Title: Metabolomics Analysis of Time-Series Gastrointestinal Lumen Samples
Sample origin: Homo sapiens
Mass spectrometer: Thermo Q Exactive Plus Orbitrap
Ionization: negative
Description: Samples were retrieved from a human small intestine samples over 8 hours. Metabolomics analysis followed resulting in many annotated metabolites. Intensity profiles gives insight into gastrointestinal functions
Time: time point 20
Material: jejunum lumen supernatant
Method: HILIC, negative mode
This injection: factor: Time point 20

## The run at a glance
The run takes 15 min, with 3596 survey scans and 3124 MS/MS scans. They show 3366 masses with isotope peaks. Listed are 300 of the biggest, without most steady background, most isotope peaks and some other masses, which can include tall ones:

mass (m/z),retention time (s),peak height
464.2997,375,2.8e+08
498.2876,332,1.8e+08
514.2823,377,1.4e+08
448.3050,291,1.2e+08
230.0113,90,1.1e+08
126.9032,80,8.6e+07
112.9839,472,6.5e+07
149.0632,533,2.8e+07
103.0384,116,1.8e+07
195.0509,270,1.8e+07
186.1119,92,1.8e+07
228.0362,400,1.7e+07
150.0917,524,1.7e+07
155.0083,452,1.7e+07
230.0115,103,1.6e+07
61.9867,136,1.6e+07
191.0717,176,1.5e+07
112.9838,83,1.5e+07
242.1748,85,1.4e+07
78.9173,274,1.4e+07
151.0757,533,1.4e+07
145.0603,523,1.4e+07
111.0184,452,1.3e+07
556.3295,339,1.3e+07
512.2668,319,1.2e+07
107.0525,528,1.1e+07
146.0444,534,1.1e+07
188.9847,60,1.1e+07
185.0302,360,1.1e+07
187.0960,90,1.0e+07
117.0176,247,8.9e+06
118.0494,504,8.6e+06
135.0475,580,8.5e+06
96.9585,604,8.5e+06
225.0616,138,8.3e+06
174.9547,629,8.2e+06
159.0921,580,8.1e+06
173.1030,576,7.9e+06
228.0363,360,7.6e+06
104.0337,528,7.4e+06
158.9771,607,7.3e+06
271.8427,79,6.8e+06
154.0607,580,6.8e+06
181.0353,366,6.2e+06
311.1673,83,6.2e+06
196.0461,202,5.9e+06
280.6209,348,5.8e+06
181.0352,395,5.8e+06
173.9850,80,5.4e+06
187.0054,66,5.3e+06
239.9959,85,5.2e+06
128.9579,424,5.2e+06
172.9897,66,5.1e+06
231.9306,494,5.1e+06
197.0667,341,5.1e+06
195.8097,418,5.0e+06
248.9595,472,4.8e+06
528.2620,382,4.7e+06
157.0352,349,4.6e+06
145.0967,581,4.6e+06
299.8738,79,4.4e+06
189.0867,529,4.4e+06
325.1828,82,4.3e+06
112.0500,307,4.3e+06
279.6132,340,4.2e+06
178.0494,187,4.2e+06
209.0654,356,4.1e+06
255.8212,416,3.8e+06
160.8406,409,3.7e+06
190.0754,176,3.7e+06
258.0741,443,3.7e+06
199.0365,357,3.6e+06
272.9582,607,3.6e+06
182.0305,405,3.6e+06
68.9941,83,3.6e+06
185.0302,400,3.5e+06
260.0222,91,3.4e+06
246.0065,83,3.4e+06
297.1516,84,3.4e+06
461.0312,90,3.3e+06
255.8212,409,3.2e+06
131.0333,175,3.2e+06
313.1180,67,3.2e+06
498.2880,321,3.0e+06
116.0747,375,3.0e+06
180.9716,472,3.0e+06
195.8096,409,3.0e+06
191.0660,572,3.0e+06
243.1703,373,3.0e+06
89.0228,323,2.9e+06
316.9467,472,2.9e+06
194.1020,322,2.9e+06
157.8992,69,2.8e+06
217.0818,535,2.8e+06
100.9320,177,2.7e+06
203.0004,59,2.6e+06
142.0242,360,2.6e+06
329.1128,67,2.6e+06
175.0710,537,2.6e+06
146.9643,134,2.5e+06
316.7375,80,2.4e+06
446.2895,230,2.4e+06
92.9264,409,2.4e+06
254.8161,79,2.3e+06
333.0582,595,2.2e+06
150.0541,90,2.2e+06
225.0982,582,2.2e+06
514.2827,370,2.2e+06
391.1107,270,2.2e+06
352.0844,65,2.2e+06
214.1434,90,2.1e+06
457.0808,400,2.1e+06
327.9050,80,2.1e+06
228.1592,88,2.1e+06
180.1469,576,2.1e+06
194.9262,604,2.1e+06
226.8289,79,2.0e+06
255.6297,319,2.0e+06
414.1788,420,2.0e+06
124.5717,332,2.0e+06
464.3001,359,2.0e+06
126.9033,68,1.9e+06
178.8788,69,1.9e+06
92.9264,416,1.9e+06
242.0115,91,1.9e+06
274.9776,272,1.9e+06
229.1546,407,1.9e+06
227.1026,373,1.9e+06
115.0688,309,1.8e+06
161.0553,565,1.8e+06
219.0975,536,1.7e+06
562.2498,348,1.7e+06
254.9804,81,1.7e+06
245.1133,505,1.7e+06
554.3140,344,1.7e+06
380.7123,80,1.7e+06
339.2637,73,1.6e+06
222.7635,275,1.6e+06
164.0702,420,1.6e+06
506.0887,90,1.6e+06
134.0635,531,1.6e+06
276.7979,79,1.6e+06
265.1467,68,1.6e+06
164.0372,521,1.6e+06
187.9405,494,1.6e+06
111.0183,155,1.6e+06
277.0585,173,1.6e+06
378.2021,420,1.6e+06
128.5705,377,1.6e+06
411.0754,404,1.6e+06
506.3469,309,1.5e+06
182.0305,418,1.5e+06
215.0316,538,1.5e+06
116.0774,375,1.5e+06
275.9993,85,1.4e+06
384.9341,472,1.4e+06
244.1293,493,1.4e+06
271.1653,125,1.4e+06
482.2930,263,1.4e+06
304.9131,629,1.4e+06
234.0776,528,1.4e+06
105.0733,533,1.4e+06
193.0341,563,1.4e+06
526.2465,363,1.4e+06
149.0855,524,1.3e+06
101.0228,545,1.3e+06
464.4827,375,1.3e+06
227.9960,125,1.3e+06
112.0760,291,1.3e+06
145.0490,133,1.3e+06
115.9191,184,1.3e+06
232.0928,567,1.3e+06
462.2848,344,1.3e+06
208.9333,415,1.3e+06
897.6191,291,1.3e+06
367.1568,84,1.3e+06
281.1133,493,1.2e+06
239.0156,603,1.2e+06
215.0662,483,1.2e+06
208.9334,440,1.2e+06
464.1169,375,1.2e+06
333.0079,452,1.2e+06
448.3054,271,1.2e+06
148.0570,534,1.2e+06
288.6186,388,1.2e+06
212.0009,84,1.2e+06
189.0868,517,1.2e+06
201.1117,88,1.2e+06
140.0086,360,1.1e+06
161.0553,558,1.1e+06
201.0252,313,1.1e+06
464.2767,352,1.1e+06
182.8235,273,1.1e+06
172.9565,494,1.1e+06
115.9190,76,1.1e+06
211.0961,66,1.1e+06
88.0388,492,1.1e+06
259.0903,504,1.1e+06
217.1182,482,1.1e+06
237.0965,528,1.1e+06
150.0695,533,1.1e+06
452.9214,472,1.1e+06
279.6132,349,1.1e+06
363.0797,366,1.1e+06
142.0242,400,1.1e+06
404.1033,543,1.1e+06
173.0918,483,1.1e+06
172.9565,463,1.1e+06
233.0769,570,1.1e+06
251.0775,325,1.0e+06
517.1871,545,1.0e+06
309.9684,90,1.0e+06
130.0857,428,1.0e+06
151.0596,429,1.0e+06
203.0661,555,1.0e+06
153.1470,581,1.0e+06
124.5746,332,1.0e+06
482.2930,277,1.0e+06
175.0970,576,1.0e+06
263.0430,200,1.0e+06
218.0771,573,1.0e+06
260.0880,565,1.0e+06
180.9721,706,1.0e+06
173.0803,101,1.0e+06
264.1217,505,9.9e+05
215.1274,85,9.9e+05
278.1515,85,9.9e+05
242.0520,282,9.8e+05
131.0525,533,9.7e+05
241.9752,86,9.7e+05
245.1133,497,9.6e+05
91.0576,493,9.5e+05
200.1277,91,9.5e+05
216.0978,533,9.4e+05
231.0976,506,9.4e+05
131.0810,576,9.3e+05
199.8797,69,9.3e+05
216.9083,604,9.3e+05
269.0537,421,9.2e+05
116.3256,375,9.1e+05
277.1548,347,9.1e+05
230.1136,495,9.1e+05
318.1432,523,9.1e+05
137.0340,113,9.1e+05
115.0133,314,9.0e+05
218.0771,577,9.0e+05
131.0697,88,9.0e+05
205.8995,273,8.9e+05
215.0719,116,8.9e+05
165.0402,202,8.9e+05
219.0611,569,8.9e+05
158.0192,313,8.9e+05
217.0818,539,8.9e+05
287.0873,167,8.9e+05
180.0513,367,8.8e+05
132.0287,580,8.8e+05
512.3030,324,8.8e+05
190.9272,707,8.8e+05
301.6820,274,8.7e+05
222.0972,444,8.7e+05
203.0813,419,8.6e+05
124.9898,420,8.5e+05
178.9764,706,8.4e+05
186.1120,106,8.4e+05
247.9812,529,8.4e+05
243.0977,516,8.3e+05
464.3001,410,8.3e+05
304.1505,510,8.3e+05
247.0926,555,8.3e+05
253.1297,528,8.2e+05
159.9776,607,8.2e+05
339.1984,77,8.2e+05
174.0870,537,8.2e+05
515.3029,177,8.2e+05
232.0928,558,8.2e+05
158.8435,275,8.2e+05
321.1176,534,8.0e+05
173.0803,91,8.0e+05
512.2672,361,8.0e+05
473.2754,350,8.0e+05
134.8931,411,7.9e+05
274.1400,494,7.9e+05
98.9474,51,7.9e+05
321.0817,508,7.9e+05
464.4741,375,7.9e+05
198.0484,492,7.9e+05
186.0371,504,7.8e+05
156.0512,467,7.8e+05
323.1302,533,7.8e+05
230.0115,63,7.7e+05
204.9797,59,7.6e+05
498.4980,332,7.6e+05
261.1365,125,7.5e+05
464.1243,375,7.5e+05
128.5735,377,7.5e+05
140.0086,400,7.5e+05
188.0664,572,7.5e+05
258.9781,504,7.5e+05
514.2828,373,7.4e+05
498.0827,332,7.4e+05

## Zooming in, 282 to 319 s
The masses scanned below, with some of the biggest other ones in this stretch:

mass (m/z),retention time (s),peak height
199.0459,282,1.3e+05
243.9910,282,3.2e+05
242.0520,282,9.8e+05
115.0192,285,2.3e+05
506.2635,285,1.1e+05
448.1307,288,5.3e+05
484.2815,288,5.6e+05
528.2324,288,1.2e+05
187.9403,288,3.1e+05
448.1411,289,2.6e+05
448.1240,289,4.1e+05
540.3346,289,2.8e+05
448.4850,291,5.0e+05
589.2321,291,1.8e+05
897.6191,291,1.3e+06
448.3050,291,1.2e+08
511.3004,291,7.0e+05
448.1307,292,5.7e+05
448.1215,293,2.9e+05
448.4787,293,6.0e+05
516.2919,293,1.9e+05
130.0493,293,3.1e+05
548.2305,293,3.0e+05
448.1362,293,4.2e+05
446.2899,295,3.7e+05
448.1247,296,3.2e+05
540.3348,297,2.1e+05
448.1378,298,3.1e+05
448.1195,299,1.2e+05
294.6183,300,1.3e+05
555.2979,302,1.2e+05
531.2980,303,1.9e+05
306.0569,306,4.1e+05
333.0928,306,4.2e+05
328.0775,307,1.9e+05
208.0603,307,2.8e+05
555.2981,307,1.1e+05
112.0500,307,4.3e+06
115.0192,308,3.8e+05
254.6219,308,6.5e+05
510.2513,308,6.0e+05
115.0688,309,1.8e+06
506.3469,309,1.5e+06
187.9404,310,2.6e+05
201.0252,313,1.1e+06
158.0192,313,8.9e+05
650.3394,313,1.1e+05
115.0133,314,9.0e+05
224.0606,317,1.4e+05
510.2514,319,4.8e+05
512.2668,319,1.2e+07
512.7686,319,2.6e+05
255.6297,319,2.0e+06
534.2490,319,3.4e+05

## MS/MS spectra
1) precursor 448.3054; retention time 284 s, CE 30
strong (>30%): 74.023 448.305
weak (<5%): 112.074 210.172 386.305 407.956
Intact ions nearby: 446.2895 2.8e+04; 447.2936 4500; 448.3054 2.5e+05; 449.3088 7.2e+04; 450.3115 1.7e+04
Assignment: Ion formula C26H42NO5-; adduct and structure open. (p = 1.00). Likely class: Steroids and steroid derivatives.
Fragment ions:
- 74.023 C2H4NO2-
- 386.305 C25H40NO2-
- 448.305 C26H42NO5- precursor

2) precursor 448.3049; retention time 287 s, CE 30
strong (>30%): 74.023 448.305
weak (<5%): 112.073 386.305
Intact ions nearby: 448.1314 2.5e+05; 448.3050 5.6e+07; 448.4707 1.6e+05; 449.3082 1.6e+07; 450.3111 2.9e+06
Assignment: Ion formula C26H42NO5-; adduct and structure open. (p = 1.00). Likely class: Steroids and steroid derivatives. May be an in-source fragment.
Fragment ions:
- 74.023 C2H4NO2-
- 386.305 C25H40NO2-
- 448.305 C26H42NO5- precursor

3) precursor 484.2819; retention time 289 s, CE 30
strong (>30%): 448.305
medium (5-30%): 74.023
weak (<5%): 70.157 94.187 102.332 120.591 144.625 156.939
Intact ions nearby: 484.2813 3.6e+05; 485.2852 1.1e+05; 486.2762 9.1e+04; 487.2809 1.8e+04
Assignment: Elutes with scan 1, and the two masses fit one molecule, C26H43NO5, as [M-H]- there and [M+Cl]- here. [M+Cl]- of C26H43NO5; probably Glycoursodeoxycholic acid, CC(CCC(=O)NCC(=O)O)C1CCC2C3C(O)CC4CC(O)CCC4(C)C3CCC12C or a near isomer. (p = 0.77).
Possible structures for C26H43NO5 [M+Cl]- (probability):
- 26% Glycoursodeoxycholic acid, CC(CCC(=O)NCC(=O)O)C1CCC2C3C(O)CC4CC(O)CCC4(C)C3CCC12C
- 9% Glycohyodeoxycholic acid, CC(CCC(=O)NCC(=O)O)C1CCC2C3CC(O)C4CC(O)CCC4(C)C3CCC12C
- 9% glycodeoxycholic acid, CC(CCC(=O)NCC(=O)O)C1CCC2C3CCC4CC(O)CCC4(C)C3CC(O)C12C
- 56% none of these
Fragment ions:
- 74.023 C2H4NO2-
- 448.305 C26H42NO5-

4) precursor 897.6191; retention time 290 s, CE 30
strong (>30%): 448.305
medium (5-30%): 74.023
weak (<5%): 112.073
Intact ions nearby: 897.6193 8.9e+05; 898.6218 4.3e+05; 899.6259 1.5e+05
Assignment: Elutes with scan 1, and the two masses fit one molecule, C26H43NO5, as [M-H]- there and [2M-H]- here. That would make the ion C52H85N2O10-.
Fragment ions:
- 74.023 C2H4NO2-

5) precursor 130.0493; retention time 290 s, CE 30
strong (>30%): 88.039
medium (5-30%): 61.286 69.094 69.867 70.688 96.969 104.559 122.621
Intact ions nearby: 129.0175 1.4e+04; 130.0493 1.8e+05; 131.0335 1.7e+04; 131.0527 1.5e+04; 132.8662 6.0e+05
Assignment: Ion formula C5H8NO3-; adduct and structure open. A better scan would help confirm this. Some main peaks are unassigned, so the spectrum may be mixed.

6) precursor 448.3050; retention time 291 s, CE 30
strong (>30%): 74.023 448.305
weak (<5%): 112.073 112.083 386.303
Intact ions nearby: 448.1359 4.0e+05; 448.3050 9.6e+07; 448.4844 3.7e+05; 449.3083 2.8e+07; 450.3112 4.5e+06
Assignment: Ion formula C26H42NO5-; adduct and structure open. (p = 1.00). Likely class: Steroids and steroid derivatives. May be an in-source fragment.
Fragment ions:
- 74.023 C2H4NO2-
- 386.303 C25H40NO2-
- 448.305 C26H42NO5- precursor

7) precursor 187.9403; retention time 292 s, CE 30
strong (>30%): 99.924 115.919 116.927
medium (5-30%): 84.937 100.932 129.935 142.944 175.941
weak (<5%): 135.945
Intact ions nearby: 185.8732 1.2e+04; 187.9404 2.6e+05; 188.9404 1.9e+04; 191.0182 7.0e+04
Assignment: Reads as inorganic or metal-containing ion. (p = 0.80)

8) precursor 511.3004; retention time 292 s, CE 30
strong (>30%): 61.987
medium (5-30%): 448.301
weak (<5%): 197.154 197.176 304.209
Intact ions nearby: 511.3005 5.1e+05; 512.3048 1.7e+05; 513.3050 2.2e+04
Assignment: Elutes with scan 1, and together they fit one molecule, C26H43NO5, as [M-H]- there and [M+NO3]- here. Without that clue: Formula candidates: C26H43N2O8- 0.29. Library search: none.

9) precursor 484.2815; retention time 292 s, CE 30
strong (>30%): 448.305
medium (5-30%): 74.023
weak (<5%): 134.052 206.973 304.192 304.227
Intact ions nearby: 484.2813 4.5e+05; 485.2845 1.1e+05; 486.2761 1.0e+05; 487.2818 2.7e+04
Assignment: Comes out with scan 1, and the two masses fit one molecule, C26H43NO5, as [M-H]- there and [M+Cl]- here. The ion is then C26H43ClNO5-.
Possible structures for C26H43NO5 [M+Cl]- (probability):
- 29% glycodeoxycholic acid, CC(CCC(=O)NCC(=O)O)C1CCC2C3CCC4CC(O)CCC4(C)C3CC(O)C12C
- 16% Glycoursodeoxycholic acid, CC(CCC(=O)NCC(=O)O)C1CCC2C3C(O)CC4CC(O)CCC4(C)C3CCC12C
- 4% Glycohyodeoxycholic acid, CC(CCC(=O)NCC(=O)O)C1CCC2C3CC(O)C4CC(O)CCC4(C)C3CCC12C
- 51% none of these
Fragment ions:
- 74.023 C2H4NO2-
- 448.305 C26H42NO5-

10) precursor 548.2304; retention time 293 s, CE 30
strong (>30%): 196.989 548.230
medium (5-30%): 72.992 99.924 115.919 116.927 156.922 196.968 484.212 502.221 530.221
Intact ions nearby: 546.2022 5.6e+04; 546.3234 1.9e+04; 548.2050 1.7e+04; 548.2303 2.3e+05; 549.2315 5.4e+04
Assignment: Losses from the precursor: CH2O2 to 502.221, CH2O2 + H2O to 484.212. No confident formula. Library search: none.

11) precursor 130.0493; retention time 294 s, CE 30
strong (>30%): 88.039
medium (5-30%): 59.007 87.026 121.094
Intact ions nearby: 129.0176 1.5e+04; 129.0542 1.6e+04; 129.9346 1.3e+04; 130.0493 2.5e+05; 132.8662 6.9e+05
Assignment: Likely formula C5H9NO3 ([M-H]-, ion C5H8NO3-). A better scan would help confirm this. (p = 0.76).
Possible structures for C5H9NO3 [M-H]- (probability):
- 19% N-acetylalanine, CC(=O)NC(C)C(=O)O
- 5% N-Acetyl-beta-alanine, CC(=O)NCCC(=O)O
- 4% 2-[acetyl(methyl)amino]acetic acid, CC(=O)N(C)CC(=O)O
- 72% none of these
Fragment ions:
- 88.039 C3H6NO2-

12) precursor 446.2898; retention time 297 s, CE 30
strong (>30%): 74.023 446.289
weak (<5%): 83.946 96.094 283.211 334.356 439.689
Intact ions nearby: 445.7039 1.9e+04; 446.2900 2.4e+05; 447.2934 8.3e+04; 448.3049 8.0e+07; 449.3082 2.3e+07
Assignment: Ion formula probably C26H40NO5-. (p = 0.69). Likely class: Steroids and steroid derivatives.
Possible structures for C26H41NO5 [M-H]- (probability):
- 22% 7-oxo-glycolithocholate, CC(CCC(=O)NCC(=O)O)C1CCC2C3C(=O)CC4CC(O)CCC4(C)C3CCC12C
- 4% CC(CCC(=O)NCC(=O)O)C1CCC2C3CCC4CC(O)CCC4(C)C3CC(=O)C12C (in silico)
- 74% none of these
Fragment ions:
- 74.023 C2H4NO2-
- 446.289 C26H40NO5- precursor

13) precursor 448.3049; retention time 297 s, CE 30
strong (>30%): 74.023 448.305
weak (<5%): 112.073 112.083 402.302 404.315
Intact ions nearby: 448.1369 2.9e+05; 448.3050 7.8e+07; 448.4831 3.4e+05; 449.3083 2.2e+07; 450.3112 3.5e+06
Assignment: [M-H]- of C26H43NO5: Glycoursodeoxycholic acid, CC(CCC(=O)NCC(=O)O)C1CCC2C3C(O)CC4CC(O)CCC4(C)C3CCC12C, or an isomer much like it. (p = 0.95). Likely class: Steroids and steroid derivatives.
Fragment ions:
- 74.023 C2H4NO2-
- 404.315 C25H42NO3-
- 448.305 C26H42NO5- precursor

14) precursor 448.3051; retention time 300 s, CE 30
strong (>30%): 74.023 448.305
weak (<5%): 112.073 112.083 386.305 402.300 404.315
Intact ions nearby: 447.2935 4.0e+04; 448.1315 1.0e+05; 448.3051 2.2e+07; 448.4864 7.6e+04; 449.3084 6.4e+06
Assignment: Ion formula C26H42NO5-; adduct and structure open. (p = 1.00). Likely class: Steroids and steroid derivatives.
Fragment ions:
- 74.023 C2H4NO2-
- 404.315 C25H42NO3-
- 448.305 C26H42NO5- precursor

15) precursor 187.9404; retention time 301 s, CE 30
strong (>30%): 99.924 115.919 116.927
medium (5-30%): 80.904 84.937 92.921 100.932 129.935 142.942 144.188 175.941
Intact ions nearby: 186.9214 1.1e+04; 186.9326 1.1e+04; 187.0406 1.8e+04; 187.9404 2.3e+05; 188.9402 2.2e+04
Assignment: Reads as inorganic or metal-containing ion. (p = 0.80)

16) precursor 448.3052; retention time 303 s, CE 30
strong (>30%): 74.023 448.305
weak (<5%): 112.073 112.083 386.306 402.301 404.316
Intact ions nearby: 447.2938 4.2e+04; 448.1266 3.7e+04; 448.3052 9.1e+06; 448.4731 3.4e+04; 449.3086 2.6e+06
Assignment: Ion formula C26H42NO5-; adduct and structure open. (p = 1.00). Likely class: Steroids and steroid derivatives.
Fragment ions:
- 74.023 C2H4NO2-
- 404.316 C25H42NO3-
- 448.305 C26H42NO5- precursor

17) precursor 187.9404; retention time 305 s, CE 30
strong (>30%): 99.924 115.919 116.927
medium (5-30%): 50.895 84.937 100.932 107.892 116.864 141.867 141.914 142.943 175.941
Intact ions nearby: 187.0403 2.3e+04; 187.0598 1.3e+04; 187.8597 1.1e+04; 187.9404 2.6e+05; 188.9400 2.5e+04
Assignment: Reads as inorganic or metal-containing ion. (p = 0.80)

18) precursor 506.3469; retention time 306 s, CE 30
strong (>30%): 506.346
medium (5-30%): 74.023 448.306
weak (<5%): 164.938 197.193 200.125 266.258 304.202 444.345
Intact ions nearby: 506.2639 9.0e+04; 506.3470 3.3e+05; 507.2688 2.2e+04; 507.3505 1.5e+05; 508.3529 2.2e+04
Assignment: Likely formula C29H49NO6 ([M-H]-, ion C29H48NO6-). (p = 0.70). Likely class: Steroids and steroid derivatives. A better scan would help confirm this.
Fragment ions:
- 74.023 C2H4NO2-
- 444.345 C28H46NO3-
- 506.346 C29H48NO6- precursor

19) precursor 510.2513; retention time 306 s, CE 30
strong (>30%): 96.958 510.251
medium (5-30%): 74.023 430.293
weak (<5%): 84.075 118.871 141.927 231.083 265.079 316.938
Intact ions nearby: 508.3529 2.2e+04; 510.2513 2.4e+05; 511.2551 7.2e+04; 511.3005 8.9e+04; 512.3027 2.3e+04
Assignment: Likely formula C26H41NO7S ([M-H]-, ion C26H40NO7S-). (p = 0.99). Likely class: Steroids and steroid derivatives.
Possible structures for C26H41NO7S [M-H]- (probability):
- 49% CC(CCC(=O)NCC(=O)O)C1CCC2C3CC=C4CC(OS(=O)(=O)O)CCC4(C)C3CCC12C
- 51% none of these
Fragment ions:
- 74.023 C2H4NO2-
- 96.958 HO4S-
- 430.293 C26H40NO4-
- 510.251 C26H40NO7S- precursor

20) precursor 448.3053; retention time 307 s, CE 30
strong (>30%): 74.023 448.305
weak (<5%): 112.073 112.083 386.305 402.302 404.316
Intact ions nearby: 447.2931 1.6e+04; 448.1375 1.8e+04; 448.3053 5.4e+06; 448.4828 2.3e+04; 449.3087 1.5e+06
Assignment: Ion formula C26H42NO5-; adduct and structure open. (p = 1.00). Likely class: Steroids and steroid derivatives. May be an in-source fragment.
Fragment ions:
- 74.023 C2H4NO2-
- 404.316 C25H42NO3-
- 448.305 C26H42NO5- precursor

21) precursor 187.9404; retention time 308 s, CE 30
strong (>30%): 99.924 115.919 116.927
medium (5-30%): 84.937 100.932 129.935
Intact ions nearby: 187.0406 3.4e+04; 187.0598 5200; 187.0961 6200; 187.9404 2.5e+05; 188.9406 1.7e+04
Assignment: Reads as inorganic or metal-containing ion. (p = 0.80)

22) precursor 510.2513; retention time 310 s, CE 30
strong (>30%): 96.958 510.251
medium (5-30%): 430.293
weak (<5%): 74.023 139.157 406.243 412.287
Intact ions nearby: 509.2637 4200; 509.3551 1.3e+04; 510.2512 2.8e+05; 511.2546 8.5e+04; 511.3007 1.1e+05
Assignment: Likely formula C26H41NO7S ([M-H]-, ion C26H40NO7S-). (p = 0.99). Likely class: Steroids and steroid derivatives.
Possible structures for C26H41NO7S [M-H]- (probability):
- 49% CC(CCC(=O)NCC(=O)O)C1CCC2C3CC=C4CC(OS(=O)(=O)O)CCC4(C)C3CCC12C
- 51% none of these
Fragment ions:
- 74.023 C2H4NO2-
- 96.958 HO4S-
- 430.293 C26H40NO4-
- 510.251 C26H40NO7S- precursor

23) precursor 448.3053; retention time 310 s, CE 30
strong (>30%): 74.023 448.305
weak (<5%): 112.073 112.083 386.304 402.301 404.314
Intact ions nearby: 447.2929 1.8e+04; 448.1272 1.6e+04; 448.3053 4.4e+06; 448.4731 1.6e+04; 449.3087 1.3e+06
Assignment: Ion formula C26H42NO5-; adduct and structure open. (p = 1.00). Likely class: Steroids and steroid derivatives. May be an in-source fragment.
Fragment ions:
- 74.023 C2H4NO2-
- 386.304 C25H40NO2-
- 404.314 C25H42NO3-
- 448.305 C26H42NO5- precursor

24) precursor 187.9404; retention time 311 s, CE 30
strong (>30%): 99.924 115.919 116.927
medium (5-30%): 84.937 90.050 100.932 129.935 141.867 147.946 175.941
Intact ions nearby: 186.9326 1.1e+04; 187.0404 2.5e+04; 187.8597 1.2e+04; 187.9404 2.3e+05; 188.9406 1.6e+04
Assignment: Reads as inorganic or metal-containing ion. (p = 0.80)

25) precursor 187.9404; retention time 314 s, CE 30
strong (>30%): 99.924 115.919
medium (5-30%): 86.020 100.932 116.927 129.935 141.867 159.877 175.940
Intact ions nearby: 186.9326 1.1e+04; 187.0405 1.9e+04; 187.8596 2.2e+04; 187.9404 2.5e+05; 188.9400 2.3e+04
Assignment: Reads as inorganic or metal-containing ion. (p = 0.80)

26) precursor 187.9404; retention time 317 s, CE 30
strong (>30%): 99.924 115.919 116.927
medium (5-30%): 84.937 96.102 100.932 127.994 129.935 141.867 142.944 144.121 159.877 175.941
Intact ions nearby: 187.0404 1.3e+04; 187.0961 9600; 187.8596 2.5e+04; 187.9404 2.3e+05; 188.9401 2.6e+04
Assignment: Reads as inorganic or metal-containing ion. (p = 0.80)

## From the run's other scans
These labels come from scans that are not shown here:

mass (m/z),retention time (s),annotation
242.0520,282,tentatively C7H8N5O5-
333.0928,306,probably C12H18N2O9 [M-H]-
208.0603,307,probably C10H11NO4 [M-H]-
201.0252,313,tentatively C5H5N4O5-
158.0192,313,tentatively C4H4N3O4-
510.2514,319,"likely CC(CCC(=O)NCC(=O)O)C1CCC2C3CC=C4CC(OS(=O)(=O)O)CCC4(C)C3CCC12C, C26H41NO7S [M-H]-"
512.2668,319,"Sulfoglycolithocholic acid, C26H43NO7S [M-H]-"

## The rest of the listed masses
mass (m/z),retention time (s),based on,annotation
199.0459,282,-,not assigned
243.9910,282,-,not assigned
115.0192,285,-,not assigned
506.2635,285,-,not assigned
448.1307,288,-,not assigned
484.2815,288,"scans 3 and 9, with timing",probably [M+Cl]- of the molecule that gives 448.3050 (Glycoursodeoxycholic acid or an isomer)
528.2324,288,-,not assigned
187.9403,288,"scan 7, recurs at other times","probably an inorganic or metal-containing ion (perhaps background, or a peak's tail)"
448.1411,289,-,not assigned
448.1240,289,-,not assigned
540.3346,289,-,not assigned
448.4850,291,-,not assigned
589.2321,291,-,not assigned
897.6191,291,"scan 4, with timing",probably [2M-H]- of the molecule that gives 448.3050 (Glycoursodeoxycholic acid or an isomer)
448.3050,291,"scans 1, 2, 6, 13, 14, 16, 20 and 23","Glycoursodeoxycholic acid or an isomer, C26H43NO5 [M-H]-"
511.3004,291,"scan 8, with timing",probably [M+NO3]- of the molecule that gives 448.3050 (Glycoursodeoxycholic acid or an isomer)
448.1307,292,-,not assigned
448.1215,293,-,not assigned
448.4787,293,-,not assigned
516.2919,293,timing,probably [M-H+HCOONa]- of the molecule that gives 448.3050 (Glycoursodeoxycholic acid or an isomer)
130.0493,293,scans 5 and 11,probably C5H9NO3 [M-H]-
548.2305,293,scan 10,not assigned
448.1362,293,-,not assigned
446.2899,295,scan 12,tentatively C26H40NO5-
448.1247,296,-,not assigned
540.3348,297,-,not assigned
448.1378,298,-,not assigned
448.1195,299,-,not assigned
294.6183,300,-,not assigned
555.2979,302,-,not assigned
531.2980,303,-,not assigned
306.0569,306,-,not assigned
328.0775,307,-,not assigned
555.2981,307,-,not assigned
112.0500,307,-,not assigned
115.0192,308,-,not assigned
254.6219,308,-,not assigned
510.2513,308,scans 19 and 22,probably C26H41NO7S [M-H]-
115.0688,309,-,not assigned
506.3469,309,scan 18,probably C29H49NO6 [M-H]-
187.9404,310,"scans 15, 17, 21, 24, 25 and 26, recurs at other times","probably an inorganic or metal-containing ion (perhaps background, or a peak's tail)"
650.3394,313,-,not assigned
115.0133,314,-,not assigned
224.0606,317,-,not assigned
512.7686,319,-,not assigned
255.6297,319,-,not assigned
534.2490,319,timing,probably [M+Na-2H]- of the molecule that gives 512.2668 (Sulfoglycolithocholic acid)

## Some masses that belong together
- At 291 s, 5 masses probably come from one molecule, Glycoursodeoxycholic acid or an isomer (C26H43NO5): 448.3050 [M-H]-, 484.2815 [M+Cl]-, 511.3004 [M+NO3]-, 516.2919 [M-H+HCOONa]- and 897.6191 [2M-H]-.
- At 319 s, 2 masses probably come from one molecule, Sulfoglycolithocholic acid (C26H43NO7S): 512.2668 [M-H]- and 534.2490 [M+Na-2H]-.